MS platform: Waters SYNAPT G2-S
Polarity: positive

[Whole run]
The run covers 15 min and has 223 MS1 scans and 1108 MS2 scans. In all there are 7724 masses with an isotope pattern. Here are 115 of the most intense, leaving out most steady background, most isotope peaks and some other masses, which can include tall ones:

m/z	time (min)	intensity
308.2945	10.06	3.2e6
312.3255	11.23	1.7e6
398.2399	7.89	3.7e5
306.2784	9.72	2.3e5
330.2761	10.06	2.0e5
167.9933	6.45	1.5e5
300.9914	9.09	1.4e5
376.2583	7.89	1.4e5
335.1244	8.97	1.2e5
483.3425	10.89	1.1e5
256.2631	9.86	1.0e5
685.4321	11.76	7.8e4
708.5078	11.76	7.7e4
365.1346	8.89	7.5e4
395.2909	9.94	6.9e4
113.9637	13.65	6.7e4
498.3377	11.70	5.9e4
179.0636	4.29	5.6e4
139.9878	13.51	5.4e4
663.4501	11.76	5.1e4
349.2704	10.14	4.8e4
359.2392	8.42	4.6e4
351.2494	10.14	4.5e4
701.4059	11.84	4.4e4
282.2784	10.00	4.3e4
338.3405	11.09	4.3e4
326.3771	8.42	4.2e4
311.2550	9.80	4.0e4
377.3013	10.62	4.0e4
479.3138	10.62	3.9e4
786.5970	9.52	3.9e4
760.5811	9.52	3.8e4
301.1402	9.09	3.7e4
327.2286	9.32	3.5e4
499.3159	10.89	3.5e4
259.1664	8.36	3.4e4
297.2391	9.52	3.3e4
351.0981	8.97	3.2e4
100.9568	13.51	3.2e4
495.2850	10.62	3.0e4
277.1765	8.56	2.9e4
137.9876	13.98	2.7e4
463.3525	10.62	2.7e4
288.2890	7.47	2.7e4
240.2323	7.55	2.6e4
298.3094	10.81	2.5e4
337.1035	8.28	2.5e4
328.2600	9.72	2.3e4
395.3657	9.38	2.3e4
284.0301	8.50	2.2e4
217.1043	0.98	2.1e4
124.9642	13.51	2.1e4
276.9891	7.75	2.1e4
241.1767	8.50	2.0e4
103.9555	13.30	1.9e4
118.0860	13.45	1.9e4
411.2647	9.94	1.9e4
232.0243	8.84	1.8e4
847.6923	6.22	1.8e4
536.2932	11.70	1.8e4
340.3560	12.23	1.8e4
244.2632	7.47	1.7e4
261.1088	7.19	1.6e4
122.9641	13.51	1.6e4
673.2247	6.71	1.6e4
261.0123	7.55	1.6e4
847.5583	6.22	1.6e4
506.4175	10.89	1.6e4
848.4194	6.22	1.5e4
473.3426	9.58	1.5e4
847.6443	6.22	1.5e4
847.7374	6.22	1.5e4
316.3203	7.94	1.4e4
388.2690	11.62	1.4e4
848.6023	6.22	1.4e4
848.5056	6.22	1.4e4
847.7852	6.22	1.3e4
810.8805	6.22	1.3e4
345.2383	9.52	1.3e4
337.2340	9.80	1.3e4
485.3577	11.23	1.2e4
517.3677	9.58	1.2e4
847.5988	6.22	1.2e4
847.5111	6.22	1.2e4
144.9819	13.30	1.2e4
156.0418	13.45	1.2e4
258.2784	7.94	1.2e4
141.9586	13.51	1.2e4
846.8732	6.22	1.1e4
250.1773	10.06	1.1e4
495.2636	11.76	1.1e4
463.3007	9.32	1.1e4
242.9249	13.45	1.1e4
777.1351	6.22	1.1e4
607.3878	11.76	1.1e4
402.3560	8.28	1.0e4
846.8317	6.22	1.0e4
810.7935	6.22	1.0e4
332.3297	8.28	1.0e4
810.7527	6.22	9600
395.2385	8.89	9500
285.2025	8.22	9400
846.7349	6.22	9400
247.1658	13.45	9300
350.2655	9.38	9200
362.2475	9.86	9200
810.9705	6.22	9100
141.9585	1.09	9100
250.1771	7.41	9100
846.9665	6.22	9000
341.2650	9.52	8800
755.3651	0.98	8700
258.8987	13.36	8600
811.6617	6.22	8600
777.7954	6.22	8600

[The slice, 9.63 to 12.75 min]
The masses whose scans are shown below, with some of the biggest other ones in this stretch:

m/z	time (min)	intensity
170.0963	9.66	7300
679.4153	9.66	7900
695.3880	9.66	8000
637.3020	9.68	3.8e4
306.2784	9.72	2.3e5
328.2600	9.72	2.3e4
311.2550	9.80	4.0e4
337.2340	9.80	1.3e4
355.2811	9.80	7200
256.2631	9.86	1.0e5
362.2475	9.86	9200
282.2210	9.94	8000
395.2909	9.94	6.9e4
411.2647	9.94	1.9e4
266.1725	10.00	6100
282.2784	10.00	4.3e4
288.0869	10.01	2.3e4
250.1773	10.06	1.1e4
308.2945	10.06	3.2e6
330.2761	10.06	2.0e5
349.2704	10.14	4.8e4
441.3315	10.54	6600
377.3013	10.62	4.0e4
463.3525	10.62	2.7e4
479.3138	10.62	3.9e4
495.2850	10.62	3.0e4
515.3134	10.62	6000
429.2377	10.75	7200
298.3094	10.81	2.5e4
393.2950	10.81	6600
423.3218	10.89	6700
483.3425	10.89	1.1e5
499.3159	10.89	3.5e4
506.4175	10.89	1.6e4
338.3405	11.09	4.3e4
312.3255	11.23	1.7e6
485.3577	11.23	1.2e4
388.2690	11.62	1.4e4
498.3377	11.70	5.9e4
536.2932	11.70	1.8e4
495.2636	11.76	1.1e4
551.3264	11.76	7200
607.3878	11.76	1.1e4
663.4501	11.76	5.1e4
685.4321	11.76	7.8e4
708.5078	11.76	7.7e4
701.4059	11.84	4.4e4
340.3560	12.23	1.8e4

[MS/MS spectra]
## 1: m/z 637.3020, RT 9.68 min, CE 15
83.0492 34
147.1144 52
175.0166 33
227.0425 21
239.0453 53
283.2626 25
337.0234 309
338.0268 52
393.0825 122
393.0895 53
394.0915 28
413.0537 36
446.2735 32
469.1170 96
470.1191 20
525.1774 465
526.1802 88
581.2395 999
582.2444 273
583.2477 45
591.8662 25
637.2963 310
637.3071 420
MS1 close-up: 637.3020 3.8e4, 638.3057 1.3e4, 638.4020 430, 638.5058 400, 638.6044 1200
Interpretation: Tentative composition C33H51O8P2+. Confidence 0.58.
Peaks: 637.3071 C33H51O8P2+ precursor | 581.2395 C29H43O8P2+ | 525.1774 C25H35O8P2+ | 469.1170 C21H27O8P2+ | 393.0895 C15H23O8P2+ | 337.0234 C11H15O8P2+ | 239.0453 C4H17O7P2+

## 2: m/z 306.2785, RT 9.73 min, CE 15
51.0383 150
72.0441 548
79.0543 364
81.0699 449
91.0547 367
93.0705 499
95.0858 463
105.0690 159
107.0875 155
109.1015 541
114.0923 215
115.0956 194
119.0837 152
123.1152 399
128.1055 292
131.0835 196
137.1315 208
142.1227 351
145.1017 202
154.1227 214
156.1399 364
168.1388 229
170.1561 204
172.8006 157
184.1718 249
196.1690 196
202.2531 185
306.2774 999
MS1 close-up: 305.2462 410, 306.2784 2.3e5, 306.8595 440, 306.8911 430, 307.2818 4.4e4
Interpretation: Likely the lipid FA 18:3 amide of dimethylamine (C20H35NO, [M+H]+). Confidence 0.73.
Peaks: 306.2774 C20H36NO+ precursor | 196.1690 C12H22NO+ | 168.1388 C10H18NO+ | 154.1227 C9H16NO+ | 145.1017 C11H13+ | 142.1227 C8H16NO+ | 114.0923 C6H12NO+ | 109.1015 C8H13+ | 105.0690 C8H9+ | 95.0858 C7H11+ | 93.0705 C7H9+ | 91.0547 C7H7+ | 81.0699 C6H9+ | 79.0543 C6H7+ | 72.0441 C3H6NO+

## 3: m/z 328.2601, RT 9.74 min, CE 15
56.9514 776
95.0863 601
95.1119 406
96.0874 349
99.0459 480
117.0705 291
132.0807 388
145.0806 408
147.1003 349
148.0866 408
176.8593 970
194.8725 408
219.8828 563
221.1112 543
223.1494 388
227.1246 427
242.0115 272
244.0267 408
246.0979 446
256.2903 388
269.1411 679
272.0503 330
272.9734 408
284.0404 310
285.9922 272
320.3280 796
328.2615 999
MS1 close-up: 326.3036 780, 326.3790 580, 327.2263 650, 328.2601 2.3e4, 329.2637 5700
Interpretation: Comes out with scan 2, and together they fit one molecule, C20H35NO, as [M+H]+ there and [M+Na]+ here. That would make the ion C20H35NNaO+.

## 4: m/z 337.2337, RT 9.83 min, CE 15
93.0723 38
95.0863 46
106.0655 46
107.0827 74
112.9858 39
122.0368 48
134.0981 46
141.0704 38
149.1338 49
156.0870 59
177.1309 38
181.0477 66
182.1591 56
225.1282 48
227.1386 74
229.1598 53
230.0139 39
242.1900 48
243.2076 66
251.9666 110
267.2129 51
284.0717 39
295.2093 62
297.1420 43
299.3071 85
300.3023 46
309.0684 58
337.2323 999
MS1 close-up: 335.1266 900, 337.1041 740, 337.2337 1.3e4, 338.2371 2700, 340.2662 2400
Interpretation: Formula: undetermined. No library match.

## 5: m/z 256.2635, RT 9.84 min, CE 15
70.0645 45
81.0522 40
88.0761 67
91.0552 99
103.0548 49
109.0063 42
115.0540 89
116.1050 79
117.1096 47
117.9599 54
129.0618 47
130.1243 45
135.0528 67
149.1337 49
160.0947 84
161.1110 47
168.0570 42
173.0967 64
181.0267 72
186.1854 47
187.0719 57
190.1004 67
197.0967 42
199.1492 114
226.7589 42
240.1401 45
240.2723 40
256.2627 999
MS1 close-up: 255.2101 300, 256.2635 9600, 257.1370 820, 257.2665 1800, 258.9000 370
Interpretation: The ion is C16H34NO+. This scan alone may not settle the call.

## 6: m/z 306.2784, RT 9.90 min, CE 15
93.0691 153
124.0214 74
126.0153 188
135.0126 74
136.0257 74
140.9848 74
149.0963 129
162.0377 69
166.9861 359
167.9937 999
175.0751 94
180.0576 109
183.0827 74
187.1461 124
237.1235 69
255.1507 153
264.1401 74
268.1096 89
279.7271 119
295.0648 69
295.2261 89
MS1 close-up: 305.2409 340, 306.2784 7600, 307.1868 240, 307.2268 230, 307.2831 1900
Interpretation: Tentative composition C20H36NO+. This scan alone may not settle the call. Much of the strong signal is not assigned to this ion.

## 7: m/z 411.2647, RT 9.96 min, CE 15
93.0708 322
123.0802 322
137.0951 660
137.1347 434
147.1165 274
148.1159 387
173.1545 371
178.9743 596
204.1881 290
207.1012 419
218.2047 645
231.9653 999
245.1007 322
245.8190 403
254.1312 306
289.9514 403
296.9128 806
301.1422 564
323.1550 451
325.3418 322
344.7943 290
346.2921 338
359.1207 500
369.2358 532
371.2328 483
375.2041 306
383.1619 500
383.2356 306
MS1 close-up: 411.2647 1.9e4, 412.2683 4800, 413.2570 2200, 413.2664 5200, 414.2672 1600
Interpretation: Precursor loses C2H4 to 383.2356. Formula: undetermined. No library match.

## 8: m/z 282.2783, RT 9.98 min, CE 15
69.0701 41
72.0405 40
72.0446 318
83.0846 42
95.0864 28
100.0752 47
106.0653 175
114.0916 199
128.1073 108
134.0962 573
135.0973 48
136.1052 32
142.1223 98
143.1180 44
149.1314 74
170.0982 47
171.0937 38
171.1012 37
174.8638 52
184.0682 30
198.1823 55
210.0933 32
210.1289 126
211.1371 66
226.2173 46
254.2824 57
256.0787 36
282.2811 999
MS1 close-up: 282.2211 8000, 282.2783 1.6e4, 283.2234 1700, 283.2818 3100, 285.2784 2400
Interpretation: Tentative composition C18H36NO+.

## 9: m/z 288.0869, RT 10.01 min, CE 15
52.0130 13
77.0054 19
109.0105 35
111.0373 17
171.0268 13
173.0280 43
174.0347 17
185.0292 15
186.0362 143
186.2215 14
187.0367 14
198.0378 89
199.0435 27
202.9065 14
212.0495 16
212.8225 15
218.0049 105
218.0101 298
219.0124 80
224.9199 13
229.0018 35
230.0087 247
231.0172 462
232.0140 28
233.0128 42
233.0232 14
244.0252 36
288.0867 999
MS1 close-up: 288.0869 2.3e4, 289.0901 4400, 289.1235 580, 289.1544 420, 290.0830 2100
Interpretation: Tentative composition C16H18NS2+. Confidence 0.83.
Peaks: 288.0867 C16H18NS2+ precursor | 244.0252 C13H10NS2+ | 231.0172 C12H9NS2+• | 230.0087 C12H8NS2+ | 218.0101 C11H8NS2+ | 198.0378 C12H8NS+ | 186.0362 C11H8NS+ | 109.0105 C6H5S+
Possible structures for C16H17NS2 [M+H]+ (probability): 1-butyl-2,5-dithiophen-2-ylpyrrole, CCCCn1c(-c2cccs2)ccc1-c1cccs1 0.07 | 3-(2-methylpropylsulfanyl)-10H-phenothiazine, CC(C)CSc1ccc2c(c1)Sc1ccccc1N2 0.06 | 2-methylsulfanyl-7-propyl-10H-phenothiazine, CCCc1ccc2c(c1)Sc1ccc(SC)cc1N2 0.05 | something else 0.82

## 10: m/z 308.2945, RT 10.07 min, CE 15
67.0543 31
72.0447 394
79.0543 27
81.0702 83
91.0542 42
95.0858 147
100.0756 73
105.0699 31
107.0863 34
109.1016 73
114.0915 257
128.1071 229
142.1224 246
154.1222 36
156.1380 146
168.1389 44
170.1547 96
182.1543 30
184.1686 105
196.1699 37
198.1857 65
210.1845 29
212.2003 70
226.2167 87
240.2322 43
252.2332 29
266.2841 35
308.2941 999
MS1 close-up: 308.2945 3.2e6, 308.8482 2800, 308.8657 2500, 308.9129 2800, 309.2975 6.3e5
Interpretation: Tentatively the lipid FA 18:2 amide of dimethylamine (C20H37NO, [M+H]+). Confidence 0.59.
Peaks: 308.2941 C20H38NO+ precursor | 266.2841 C18H36N+ | 252.2332 C16H30NO+ | 240.2322 C15H30NO+ | 226.2167 C14H28NO+ | 212.2003 C13H26NO+ | 210.1845 C13H24NO+ | 198.1857 C12H24NO+ | 196.1699 C12H22NO+ | 184.1686 C11H22NO+ | 182.1543 C11H20NO+ | 170.1547 C10H20NO+ | 168.1389 C10H18NO+ | 156.1380 C9H18NO+ | 154.1222 C9H16NO+ | 142.1224 C8H16NO+ | 128.1071 C7H14NO+ | 114.0915 C6H12NO+ | 109.1016 C8H13+ | 107.0863 C8H11+ | 105.0699 C8H9+ | 100.0756 C5H10NO+ | 95.0858 C7H11+ | 91.0542 C7H7+ | 81.0702 C6H9+ | 79.0543 C6H7+ | 72.0447 C3H6NO+ | 67.0543 C5H7+

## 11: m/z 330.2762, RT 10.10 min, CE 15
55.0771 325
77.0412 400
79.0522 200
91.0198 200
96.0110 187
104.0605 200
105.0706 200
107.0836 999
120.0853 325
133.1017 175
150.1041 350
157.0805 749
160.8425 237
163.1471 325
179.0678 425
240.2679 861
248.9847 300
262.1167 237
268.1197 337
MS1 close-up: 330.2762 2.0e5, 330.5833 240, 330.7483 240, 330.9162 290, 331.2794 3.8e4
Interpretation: Elutes with scan 10, and the two masses fit one molecule, C20H37NO, as [M+H]+ there and [M+Na]+ here. So this ion is probably C20H37NNaO+.

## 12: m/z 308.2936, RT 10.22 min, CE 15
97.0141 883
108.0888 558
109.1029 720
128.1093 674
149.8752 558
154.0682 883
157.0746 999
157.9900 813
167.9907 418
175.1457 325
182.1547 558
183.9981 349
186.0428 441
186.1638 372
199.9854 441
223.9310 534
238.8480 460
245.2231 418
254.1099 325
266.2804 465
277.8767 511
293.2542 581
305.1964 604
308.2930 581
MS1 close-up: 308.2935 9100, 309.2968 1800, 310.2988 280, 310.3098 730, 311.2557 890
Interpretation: Tentative composition C20H38NO+. This scan alone may not settle the call. Much of the strong signal is not assigned to this ion.

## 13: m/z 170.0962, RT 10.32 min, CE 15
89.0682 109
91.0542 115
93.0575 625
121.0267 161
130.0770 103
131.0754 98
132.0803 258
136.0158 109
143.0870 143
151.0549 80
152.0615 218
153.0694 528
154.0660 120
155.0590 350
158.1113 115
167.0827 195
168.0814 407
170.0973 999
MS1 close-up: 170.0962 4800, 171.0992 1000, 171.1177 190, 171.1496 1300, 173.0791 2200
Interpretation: The ion is C12H12N+. Confidence 0.99.
Peaks: 170.0973 C12H12N+ precursor | 154.0660 C11H8N+ | 153.0694 C12H9+ | 152.0615 C12H8+• | 132.0803 C9H10N+ | 130.0770 C10H10+• | 93.0575 C6H7N+• | 91.0542 C7H7+

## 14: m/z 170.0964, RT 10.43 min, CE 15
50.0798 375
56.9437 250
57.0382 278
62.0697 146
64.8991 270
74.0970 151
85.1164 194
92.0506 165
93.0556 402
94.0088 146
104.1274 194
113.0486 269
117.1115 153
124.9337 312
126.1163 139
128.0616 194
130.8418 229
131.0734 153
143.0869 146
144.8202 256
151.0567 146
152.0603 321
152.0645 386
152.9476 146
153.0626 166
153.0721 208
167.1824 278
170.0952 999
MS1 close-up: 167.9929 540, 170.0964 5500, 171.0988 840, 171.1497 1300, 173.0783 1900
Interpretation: Precursor loses HCN to 143.0869, C6H6 to 92.0506. Formula: undetermined. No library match.

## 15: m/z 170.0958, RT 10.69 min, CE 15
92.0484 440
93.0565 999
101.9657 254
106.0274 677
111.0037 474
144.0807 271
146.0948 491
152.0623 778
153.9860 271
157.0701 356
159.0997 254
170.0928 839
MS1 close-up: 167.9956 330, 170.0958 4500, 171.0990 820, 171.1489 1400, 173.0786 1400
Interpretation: The ion is C12H12N+.

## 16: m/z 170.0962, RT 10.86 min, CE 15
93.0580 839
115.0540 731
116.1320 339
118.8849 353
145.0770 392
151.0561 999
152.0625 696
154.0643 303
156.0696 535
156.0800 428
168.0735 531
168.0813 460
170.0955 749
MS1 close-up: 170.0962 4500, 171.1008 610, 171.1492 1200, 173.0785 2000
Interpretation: Tentative composition C12H12N+.

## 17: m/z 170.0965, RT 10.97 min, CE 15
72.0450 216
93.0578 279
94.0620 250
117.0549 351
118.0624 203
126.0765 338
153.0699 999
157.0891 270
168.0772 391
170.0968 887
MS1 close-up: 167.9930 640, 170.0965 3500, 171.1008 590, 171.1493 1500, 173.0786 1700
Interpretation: Tentative composition C12H12N+.

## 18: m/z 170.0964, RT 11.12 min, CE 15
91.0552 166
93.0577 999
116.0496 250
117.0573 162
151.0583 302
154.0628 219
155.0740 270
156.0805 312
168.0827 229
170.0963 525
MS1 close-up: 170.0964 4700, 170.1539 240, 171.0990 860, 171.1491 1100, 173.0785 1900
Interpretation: The ion is C12H12N+. Confidence 1.00.
Peaks: 170.0963 C12H12N+ precursor | 156.0805 C11H10N+ | 155.0740 C11H9N+• | 117.0573 C8H7N+• | 116.0496 C8H6N+ | 93.0577 C6H7N+• | 91.0552 C7H7+

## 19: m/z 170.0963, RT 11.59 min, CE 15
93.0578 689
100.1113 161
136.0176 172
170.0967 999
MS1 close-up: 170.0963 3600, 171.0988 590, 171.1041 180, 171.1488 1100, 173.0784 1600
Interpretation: Tentative composition C12H12N+. Confidence 0.83.
Peaks: 170.0967 C12H12N+ precursor | 93.0578 C6H7N+•

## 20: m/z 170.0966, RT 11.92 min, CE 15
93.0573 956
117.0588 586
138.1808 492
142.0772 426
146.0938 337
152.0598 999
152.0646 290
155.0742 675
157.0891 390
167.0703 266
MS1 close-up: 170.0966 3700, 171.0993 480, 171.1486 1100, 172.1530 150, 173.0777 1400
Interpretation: Tentative composition C12H12N+.

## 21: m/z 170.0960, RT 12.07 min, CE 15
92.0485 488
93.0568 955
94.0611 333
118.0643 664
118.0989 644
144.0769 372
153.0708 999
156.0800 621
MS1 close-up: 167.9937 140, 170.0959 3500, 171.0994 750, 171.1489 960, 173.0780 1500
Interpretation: The ion is C12H12N+. Confidence 1.00. Likely class: Benzene and substituted derivatives.
Peaks: 156.0800 C11H10N+ | 153.0708 C12H9+ | 118.0643 C8H8N+ | 93.0568 C6H7N+• | 92.0485 C6H6N+

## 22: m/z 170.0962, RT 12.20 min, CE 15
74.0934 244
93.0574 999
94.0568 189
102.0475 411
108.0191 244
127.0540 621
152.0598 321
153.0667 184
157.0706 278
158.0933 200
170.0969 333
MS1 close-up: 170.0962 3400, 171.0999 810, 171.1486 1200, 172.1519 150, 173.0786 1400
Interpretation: Tentative composition C12H12N+. Confidence 0.88.
Peaks: 170.0969 C12H12N+ precursor | 127.0540 C10H7+ | 102.0475 C8H6+• | 93.0574 C6H7N+•

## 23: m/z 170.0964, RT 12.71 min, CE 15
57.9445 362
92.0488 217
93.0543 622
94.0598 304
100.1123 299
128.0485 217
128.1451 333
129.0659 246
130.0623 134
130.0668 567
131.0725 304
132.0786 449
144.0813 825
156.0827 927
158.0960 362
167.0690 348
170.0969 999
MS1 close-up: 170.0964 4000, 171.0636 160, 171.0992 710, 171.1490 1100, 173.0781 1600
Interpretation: The ion is C12H12N+. This scan alone may not settle the call. Much of the strong signal is not assigned to this ion.

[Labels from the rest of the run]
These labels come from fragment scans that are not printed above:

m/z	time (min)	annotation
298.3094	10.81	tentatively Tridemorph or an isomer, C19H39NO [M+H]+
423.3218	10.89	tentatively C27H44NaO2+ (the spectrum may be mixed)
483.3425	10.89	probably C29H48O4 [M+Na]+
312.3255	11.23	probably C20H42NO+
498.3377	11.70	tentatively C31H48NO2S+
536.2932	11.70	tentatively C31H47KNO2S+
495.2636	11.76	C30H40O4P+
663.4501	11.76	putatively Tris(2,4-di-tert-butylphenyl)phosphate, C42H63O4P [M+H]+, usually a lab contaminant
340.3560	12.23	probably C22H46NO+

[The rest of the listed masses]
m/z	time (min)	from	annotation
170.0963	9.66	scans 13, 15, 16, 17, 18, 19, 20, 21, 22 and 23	C12H12N+
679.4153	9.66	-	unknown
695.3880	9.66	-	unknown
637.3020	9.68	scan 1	tentatively C33H51O8P2+
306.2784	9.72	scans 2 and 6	likely FA 18:3 amide of dimethylamine, C20H35NO [M+H]+
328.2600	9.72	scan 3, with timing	probably [M+Na]+ of the molecule that gives 306.2784 (likely FA 18:3 amide of dimethylamine)
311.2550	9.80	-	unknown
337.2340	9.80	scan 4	unknown
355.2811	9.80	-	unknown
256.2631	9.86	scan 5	probably C16H34NO+
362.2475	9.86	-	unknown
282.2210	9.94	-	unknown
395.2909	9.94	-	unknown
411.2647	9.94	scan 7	unknown
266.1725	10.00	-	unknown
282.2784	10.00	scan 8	tentatively C18H36NO+
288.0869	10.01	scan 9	tentatively C16H18NS2+
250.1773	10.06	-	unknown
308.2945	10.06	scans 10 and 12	tentatively FA 18:2 amide of dimethylamine, C20H37NO [M+H]+
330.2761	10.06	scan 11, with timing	probably [M+Na]+ of the molecule that gives 308.2945 (tentatively FA 18:2 amide of dimethylamine)
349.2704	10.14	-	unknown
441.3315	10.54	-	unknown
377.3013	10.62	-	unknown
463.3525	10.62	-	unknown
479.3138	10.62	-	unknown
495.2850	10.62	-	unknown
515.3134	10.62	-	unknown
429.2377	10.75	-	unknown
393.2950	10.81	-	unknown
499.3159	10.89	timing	probably [M+K]+ of the molecule that gives 483.3425 (C29H48O4)
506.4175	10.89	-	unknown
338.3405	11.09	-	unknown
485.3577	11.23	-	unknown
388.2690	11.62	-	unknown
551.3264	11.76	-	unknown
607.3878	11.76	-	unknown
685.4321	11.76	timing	probably [M+Na]+ of the molecule that gives 663.4501 (putatively Tris(2,4-di-tert-butylphenyl)phosphate), usually a lab contaminant
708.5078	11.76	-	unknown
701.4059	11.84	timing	probably [M+K]+ of the molecule that gives 663.4501 (putatively Tris(2,4-di-tert-butylphenyl)phosphate), usually a lab contaminant

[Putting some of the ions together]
- At 9.72 min, 2 masses probably come from one molecule, likely FA 18:3 amide of dimethylamine (C20H35NO): 306.2784 [M+H]+ and 328.2600 [M+Na]+.
- At 10.06 min, 2 masses probably come from one molecule, tentatively FA 18:2 amide of dimethylamine (C20H37NO): 308.2945 [M+H]+ and 330.2761 [M+Na]+.
- At 10.89 min, 2 masses probably come from one molecule, C29H48O4: 483.3425 [M+Na]+ and 499.3159 [M+K]+.
- At 11.76 min, 3 masses probably come from one molecule, putatively Tris(2,4-di-tert-butylphenyl)phosphate (C42H63O4P), usually a lab contaminant: 663.4501 [M+H]+, 685.4321 [M+Na]+ and 701.4059 [M+K]+.